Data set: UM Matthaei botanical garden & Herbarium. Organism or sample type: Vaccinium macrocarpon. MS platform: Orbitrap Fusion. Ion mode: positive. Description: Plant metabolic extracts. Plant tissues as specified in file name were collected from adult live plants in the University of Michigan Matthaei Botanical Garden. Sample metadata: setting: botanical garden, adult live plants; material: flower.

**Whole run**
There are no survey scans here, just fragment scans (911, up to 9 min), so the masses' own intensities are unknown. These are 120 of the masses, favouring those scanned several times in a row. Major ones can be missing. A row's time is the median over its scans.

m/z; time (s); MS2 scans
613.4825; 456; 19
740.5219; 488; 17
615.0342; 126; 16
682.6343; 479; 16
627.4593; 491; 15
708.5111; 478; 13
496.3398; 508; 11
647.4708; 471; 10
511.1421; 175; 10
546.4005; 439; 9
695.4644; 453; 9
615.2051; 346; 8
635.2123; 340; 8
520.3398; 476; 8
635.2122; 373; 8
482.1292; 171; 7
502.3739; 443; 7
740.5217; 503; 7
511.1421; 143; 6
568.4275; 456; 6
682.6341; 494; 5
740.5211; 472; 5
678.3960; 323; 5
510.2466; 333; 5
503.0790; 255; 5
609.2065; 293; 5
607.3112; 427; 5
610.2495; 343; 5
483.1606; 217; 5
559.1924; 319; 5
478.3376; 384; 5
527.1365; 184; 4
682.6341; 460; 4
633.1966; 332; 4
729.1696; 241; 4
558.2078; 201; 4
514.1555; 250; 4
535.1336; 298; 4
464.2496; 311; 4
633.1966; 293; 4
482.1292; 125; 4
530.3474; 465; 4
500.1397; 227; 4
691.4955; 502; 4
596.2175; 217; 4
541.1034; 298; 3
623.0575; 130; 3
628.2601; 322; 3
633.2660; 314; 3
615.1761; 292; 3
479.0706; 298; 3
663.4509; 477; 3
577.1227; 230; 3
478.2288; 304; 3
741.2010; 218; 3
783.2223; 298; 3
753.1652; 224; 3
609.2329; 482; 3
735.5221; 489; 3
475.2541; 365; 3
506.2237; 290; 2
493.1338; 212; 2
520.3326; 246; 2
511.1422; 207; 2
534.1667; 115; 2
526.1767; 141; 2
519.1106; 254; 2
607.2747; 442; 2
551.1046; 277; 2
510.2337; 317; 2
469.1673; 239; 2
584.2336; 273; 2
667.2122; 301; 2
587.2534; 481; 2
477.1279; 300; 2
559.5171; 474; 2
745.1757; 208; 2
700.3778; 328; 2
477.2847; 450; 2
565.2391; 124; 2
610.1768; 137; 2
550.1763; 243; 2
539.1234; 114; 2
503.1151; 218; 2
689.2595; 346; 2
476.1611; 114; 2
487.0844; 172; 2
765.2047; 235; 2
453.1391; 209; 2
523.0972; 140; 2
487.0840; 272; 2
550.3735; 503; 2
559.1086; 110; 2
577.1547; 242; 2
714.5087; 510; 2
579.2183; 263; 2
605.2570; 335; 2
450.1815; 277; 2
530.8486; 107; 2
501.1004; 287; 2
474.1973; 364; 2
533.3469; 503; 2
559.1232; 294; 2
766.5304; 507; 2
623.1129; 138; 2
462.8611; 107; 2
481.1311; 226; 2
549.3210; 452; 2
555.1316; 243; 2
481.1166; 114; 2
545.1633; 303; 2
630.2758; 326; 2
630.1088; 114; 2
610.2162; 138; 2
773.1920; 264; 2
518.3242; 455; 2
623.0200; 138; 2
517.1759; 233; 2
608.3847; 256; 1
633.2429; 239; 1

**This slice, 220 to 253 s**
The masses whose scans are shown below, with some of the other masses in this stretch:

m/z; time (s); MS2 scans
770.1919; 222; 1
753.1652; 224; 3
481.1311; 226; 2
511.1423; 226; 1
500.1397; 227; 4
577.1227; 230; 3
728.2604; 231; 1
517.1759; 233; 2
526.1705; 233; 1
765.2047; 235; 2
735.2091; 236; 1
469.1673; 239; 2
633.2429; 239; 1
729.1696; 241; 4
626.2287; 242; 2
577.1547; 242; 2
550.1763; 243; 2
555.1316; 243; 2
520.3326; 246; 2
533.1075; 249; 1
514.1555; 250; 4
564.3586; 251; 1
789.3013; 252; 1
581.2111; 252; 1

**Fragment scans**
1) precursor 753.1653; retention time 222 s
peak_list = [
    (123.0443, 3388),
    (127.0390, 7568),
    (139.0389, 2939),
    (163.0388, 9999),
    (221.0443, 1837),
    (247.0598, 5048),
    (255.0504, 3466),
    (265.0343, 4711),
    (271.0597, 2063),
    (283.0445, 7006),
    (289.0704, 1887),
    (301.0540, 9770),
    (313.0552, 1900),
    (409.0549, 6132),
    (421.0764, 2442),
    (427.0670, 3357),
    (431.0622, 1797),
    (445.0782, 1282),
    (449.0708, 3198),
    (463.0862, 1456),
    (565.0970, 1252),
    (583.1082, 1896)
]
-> Likely formula C36H32O18 ([M+H]+, ion C36H33O18+).
Assigned peaks: 583.1082: C28H23O14+ loss of C8H10O4 | 565.0970: C28H21O13+ loss of C8H12O5 | 463.0862: C21H19O12+ | 449.0708: C20H17O12+ | 445.0782: C21H17O11+ | 431.0622: C20H15O11+ | 427.0670: C21H15O10+ | 421.0764: C19H17O11+ | 409.0549: C21H13O9+ | 313.0552: C13H13O9+ | 289.0704: C15H13O6+ | 283.0445: C12H11O8+ | 271.0597: C15H11O5+ | 265.0343: C12H9O7+ | 255.0504: C11H11O7+ | 247.0598: C13H11O5+ | 221.0443: C11H9O5+ | 163.0388: C9H7O3+ | 139.0389: C7H7O3+ | 127.0390: C6H7O3+ | 123.0443: C7H7O2+

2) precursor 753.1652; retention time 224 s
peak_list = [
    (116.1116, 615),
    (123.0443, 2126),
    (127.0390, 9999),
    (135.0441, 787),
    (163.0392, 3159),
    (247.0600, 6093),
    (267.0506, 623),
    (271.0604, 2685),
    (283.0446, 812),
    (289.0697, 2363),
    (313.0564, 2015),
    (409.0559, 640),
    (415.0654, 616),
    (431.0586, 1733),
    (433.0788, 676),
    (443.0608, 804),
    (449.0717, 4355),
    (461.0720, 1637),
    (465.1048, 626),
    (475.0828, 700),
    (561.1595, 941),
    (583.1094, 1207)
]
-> Likely formula C36H32O18 ([M+H]+, ion C36H33O18+). This scan alone may not settle the call.
Assigned peaks: 583.1094: C28H23O14+ loss of C8H10O4 | 465.1048: C21H21O12+ | 461.0720: C21H17O12+ | 449.0717: C20H17O12+ | 443.0608: C21H15O11+ | 433.0788: C20H17O11+ | 415.0654: C20H15O10+ | 409.0559: C21H13O9+ | 313.0564: C13H13O9+ | 283.0446: C12H11O8+ | 271.0604: C15H11O5+ | 267.0506: C12H11O7+ | 247.0600: C13H11O5+ | 163.0392: C9H7O3+ | 135.0441: C8H7O2+ | 127.0390: C6H7O3+ | 123.0443: C7H7O2+

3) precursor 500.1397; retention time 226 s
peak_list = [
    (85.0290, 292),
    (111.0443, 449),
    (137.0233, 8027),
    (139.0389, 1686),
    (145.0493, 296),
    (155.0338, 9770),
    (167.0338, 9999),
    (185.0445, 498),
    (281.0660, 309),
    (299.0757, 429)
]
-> Likely formula C21H22O13 ([M+NH4]+, ion C21H26NO13+).
Assigned peaks: 299.0757: C13H15O8+ | 185.0445: C8H9O5+ | 167.0338: C8H7O4+ | 155.0338: C7H7O4+ | 139.0389: C7H7O3+ | 137.0233: C7H5O3+ | 111.0443: C6H7O2+
Chance of each structure for C21H22O13 [M+NH4]+: 0.15 O=C(O)Cc1c(O)cc(OC2OC(CO)C(O)C(O)C2O)cc1OC(=O)c1ccc(O)c(O)c1 | 0.04 O=C(O)Cc1c(O)cc(O)cc1OC1OC(COC(=O)c2ccc(O)c(O)c2)C(O)C(O)C1O (in silico) | 0.81 not listed

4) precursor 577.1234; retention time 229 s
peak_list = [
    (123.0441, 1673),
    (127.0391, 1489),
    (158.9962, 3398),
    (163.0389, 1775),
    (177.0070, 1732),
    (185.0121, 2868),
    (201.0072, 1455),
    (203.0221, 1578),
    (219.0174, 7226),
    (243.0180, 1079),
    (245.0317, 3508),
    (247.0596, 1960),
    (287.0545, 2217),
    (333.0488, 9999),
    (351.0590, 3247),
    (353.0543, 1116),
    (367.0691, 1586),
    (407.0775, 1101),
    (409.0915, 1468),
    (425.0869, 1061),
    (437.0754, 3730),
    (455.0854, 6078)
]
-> By mass alone: 127.0391 C6H7O3+, 123.0441 C7H7O2+. No confident formula. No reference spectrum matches.

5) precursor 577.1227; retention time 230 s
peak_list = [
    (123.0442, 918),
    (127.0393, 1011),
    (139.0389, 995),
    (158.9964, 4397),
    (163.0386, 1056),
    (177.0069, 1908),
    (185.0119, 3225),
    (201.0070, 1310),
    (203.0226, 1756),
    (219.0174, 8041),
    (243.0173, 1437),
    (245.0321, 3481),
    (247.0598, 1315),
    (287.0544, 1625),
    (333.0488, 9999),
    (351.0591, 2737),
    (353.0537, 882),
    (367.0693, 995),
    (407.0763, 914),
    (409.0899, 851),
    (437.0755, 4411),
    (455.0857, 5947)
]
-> By mass alone: 139.0389 C7H7O3+, 127.0393 C6H7O3+, 123.0442 C7H7O2+. No confident formula. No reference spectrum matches.

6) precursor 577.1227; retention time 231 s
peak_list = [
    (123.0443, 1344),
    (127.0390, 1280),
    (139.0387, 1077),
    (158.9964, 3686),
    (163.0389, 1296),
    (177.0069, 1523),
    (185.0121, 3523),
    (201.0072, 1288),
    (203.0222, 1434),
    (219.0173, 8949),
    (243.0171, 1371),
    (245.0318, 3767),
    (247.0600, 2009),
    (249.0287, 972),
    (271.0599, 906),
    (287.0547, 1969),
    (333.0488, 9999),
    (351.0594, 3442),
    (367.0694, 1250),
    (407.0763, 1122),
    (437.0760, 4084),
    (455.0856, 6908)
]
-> By mass alone: 127.0390 C6H7O3+, 123.0443 C7H7O2+. No confident formula. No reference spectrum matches.

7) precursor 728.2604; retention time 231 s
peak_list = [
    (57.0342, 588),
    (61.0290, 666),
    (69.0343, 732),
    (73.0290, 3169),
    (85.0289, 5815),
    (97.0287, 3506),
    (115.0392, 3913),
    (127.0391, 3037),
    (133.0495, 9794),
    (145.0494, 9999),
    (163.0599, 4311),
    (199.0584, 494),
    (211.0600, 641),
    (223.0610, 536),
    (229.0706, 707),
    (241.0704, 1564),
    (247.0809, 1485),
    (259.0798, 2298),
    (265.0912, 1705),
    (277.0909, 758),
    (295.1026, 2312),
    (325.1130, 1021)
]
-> Tentative composition C29H46NO20+. Class: Organooxygen compounds.
Assigned peaks: 325.1130: C12H21O10+ | 295.1026: C11H19O9+ | 265.0912: C10H17O8+ | 247.0809: C10H15O7+ | 241.0704: C11H13O6+ | 229.0706: C10H13O6+ | 223.0610: C11H11O5+ | 211.0600: C10H11O5+ | 163.0599: C6H11O5+ | 145.0494: C6H9O4+ | 133.0495: C5H9O4+ | 127.0391: C6H7O3+ | 115.0392: C5H7O3+ | 97.0287: C5H5O2+ | 85.0289: C4H5O2+ | 73.0290: C3H5O2+ | 69.0343: C4H5O+ | 61.0290: C2H5O2+ | 57.0342: C3H5O+

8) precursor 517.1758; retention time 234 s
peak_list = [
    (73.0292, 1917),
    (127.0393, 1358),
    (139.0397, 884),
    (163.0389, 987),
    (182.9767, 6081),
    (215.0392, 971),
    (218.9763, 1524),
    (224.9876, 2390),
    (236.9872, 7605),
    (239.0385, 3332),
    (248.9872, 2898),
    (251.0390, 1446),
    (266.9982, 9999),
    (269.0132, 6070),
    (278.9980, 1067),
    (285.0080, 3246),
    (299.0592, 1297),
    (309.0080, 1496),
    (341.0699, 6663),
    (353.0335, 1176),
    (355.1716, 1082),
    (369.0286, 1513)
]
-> By mass alone: 139.0397 C7H7O3+, 127.0393 C6H7O3+. No confident formula. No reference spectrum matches.

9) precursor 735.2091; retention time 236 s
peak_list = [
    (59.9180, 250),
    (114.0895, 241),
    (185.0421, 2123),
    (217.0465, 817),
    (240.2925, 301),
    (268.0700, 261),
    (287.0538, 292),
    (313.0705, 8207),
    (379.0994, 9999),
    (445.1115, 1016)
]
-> Tentative composition C32H40NaO18+. This scan alone may not settle the call.
Assigned peaks: 445.1115: C20H22NaO10+ | 379.0994: C16H20NaO9+ | 313.0705: C17H13O6+ | 217.0465: C10H10NaO4+ | 185.0421: C6H10NaO5+

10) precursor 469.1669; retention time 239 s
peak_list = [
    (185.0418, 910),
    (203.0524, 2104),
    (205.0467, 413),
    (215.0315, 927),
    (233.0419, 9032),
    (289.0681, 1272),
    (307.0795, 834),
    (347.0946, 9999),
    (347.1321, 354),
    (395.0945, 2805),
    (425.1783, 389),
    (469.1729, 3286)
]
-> Tentative composition C20H30NaO11+. This scan alone may not settle the call.
Assigned peaks: 469.1729: C20H30NaO11+ precursor | 395.0945: C16H20NaO10+ loss of C4H10O | 347.0946: C12H20NaO10+ loss of C8H10O | 307.0795: C13H16NaO7+ loss of C7H14O4 | 289.0681: C13H14NaO6+ loss of C7H16O5 | 233.0419: C10H10NaO5+ | 215.0315: C10H8NaO4+ | 205.0467: C9H10NaO4+ | 203.0524: C6H12NaO6+ | 185.0418: C6H10NaO5+

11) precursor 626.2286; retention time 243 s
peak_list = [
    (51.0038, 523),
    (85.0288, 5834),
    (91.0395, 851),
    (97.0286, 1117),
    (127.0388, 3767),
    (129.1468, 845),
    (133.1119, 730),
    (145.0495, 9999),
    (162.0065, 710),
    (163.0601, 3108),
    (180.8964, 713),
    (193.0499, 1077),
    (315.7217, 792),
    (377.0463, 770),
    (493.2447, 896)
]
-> The ion is C25H40NO17+.
Assigned peaks: 193.0499: C10H9O4+ | 163.0601: C6H11O5+ | 145.0495: C6H9O4+ | 127.0388: C6H7O3+ | 97.0286: C5H5O2+ | 91.0395: C3H7O3+ | 85.0288: C4H5O2+

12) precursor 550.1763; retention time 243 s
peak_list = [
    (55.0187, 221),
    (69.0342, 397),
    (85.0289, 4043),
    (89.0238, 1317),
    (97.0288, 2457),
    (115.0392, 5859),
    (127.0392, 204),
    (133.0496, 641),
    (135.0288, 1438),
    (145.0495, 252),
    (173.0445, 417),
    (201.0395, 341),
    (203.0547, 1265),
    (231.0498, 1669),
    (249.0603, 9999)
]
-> Tentative composition C22H32NO15+.
Assigned peaks: 249.0603: C9H13O8+ | 231.0498: C9H11O7+ | 203.0547: C8H11O6+ | 173.0445: C7H9O5+ | 135.0288: C4H7O5+ | 133.0496: C5H9O4+ | 115.0392: C5H7O3+ | 97.0288: C5H5O2+ | 89.0238: C3H5O3+ | 85.0289: C4H5O2+

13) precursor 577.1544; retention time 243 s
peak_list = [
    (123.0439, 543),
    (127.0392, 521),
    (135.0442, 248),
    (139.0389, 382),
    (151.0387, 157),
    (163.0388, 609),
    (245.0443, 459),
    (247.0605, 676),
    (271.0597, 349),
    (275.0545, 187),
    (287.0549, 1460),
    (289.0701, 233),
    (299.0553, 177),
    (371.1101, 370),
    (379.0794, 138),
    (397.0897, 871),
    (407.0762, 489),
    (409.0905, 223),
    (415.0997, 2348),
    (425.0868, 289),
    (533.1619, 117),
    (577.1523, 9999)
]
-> By mass alone: 139.0389 C7H7O3+, 127.0392 C6H7O3+, 123.0439 C7H7O2+. Tentative formulas, best first: C25H30NaO14+, score 0.16. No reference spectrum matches.

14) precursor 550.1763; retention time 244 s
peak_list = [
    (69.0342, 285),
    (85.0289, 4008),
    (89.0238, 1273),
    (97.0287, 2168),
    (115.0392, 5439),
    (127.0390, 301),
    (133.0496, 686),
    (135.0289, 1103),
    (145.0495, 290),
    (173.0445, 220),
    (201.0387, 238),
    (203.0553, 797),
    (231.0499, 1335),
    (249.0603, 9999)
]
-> Tentative composition C22H32NO15+.
Assigned peaks: 249.0603: C9H13O8+ | 231.0499: C9H11O7+ | 203.0553: C8H11O6+ | 135.0289: C4H7O5+ | 133.0496: C5H9O4+ | 115.0392: C5H7O3+ | 97.0287: C5H5O2+ | 89.0238: C3H5O3+ | 85.0289: C4H5O2+

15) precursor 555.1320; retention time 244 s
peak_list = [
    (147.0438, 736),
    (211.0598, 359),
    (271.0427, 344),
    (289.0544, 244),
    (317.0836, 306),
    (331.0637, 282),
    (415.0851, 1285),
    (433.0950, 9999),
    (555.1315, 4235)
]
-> Likely formula C22H28O15 ([M+Na]+, ion C22H28NaO15+). This ion alone may not settle the call.
Assigned peaks: 555.1315: C22H28NaO15+ precursor | 433.0950: C15H22NaO13+ loss of C7H6O2 | 415.0851: C15H20NaO12+ loss of C7H8O3 | 147.0438: C9H7O2+

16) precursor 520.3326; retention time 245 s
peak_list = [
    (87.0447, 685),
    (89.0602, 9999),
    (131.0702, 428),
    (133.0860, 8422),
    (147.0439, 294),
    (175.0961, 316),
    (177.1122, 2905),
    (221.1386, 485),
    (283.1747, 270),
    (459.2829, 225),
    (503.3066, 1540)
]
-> undecaethylene glycol, C22H46O12, [M+NH4]+, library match (level 2). SMILES OCCOCCOCCOCCOCCOCCOCCOCCOCCOCCOCCO.
Assigned peaks: 503.3066: C22H47O12+ loss of NH3 | 221.1386: C10H21O5+ (*CCOCCOCCOCCOCCO) | 177.1122: C8H17O4+ (*CCOCCOCCOCCO) | 175.0961: C8H15O4+ | 133.0860: C6H13O3+ (*CCOCCOCCO) | 131.0702: C6H11O3+ | 89.0602: C4H9O2+ (*CCOCCO) | 87.0447: C4H7O2+

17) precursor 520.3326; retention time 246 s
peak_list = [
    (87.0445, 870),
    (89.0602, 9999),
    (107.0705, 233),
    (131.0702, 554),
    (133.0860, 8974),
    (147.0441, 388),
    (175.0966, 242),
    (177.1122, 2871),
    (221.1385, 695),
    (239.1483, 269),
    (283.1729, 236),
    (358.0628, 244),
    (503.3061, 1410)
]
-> Neutral formula C22H46O12 ([M+NH4]+); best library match undecaethylene glycol, SMILES C(CO)OCCOCCOCCOCCOCCOCCOCCOCCOCCOCCO. Stereochemistry is not determined.
Assigned peaks: 503.3061: C22H47O12+ loss of NH3 | 221.1385: C10H21O5+ (*CCOCCOCCOCCOCCO) | 177.1122: C8H17O4+ (*CCOCCOCCOCCO) | 175.0966: C8H15O4+ | 133.0860: C6H13O3+ (*CCOCCOCCO) | 131.0702: C6H11O3+ | 89.0602: C4H9O2+ (*CCOCCO) | 87.0445: C4H7O2+

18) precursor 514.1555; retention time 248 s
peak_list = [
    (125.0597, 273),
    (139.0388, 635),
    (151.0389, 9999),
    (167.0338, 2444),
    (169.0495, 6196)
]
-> Likely formula C22H24O13 ([M+NH4]+, ion C22H28NO13+). Class: Tannins.
Assigned peaks: 169.0495: C8H9O4+ | 167.0338: C8H7O4+ | 151.0389: C8H7O3+ | 139.0388: C7H7O3+
Chance of each structure for C22H24O13 [M+NH4]+: 0.12 COc1cc(C(=O)Oc2cc(OC3OC(CO)C(O)C(O)C3O)cc(O)c2CC(=O)O)ccc1O | 0.88 not listed

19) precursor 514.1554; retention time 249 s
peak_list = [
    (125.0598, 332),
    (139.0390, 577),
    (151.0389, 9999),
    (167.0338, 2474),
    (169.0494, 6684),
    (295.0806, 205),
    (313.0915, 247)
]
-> Likely formula C22H24O13 ([M+NH4]+, ion C22H28NO13+).
Assigned peaks: 169.0494: C8H9O4+ | 167.0338: C8H7O4+ | 151.0389: C8H7O3+ | 139.0390: C7H7O3+
Chance of each structure for C22H24O13 [M+NH4]+: 0.12 COc1cc(C(=O)Oc2cc(OC3OC(CO)C(O)C(O)C3O)cc(O)c2CC(=O)O)ccc1O | 0.88 not listed

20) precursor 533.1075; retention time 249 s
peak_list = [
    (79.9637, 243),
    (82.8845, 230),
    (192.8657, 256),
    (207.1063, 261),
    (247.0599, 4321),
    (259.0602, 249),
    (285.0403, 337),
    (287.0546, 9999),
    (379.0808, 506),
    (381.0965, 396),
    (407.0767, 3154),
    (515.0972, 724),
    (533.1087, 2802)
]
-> Tentative composition C28H21O11+.
Assigned peaks: 533.1087: C28H21O11+ precursor | 515.0972: C28H19O10+ loss of H2O | 407.0767: C22H15O8+ loss of C6H6O3 | 379.0808: C21H15O7+ loss of C7H6O4 | 287.0546: C15H11O6+ | 247.0599: C13H11O5+

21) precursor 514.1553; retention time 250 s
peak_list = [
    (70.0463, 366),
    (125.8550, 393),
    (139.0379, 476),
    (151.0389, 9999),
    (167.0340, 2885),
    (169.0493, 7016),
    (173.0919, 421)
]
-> Likely formula C22H24O13 ([M+NH4]+, ion C22H28NO13+).
Assigned peaks: 169.0493: C8H9O4+ | 167.0340: C8H7O4+ | 151.0389: C8H7O3+
Chance of each structure for C22H24O13 [M+NH4]+: 0.12 COc1cc(C(=O)Oc2cc(OC3OC(CO)C(O)C(O)C3O)cc(O)c2CC(=O)O)ccc1O | 0.88 not listed

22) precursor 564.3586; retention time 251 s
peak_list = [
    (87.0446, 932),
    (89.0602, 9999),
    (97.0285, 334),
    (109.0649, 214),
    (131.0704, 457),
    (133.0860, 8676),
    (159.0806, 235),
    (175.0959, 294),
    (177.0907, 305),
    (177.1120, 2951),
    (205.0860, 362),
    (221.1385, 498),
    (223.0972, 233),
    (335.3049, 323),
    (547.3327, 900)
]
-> C24H50O13, [M+NH4]+: dodecaethylene glycol or an isomer (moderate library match). OCCOCCOCCOCCOCCOCCOCCOCCOCCOCCOCCOCCO.
Assigned peaks: 547.3327: C24H51O13+ loss of NH3 | 221.1385: C10H21O5+ | 177.1120: C8H17O4+ | 175.0959: C8H15O4+ | 133.0860: C6H13O3+ | 131.0704: C6H11O3+ | 89.0602: C4H9O2+ | 87.0446: C4H7O2+

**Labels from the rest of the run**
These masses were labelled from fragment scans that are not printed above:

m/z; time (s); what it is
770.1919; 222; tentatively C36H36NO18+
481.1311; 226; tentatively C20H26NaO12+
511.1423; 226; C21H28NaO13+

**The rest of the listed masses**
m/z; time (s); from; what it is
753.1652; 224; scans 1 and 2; probably C36H32O18 [M+H]+
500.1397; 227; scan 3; probably C21H22O13 [M+NH4]+
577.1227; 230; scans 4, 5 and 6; unlabelled
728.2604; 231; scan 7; tentatively C29H46NO20+
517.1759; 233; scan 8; unlabelled
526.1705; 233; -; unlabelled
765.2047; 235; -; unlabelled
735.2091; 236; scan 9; tentatively C32H40NaO18+
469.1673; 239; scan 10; tentatively C20H30NaO11+
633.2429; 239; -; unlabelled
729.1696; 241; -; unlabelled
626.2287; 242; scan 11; C25H40NO17+
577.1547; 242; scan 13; unlabelled
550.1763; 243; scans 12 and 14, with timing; probably [M+NH4]+ of the molecule that gives 555.1316 (C22H28O15)
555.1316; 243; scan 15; probably C22H28O15 [M+Na]+
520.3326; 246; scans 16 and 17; putatively undecaethylene glycol, C22H46O12 [M+NH4]+, usually a lab contaminant
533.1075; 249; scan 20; tentatively C28H21O11+
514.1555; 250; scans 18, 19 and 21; probably C22H24O13 [M+NH4]+
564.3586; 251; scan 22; tentatively dodecaethylene glycol or an isomer, C24H50O13 [M+NH4]+, usually a lab contaminant
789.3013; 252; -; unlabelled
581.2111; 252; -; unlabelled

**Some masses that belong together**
- At 243 s, 2 masses probably come from one molecule, C22H28O15: 555.1316 [M+Na]+ and 550.1763 [M+NH4]+.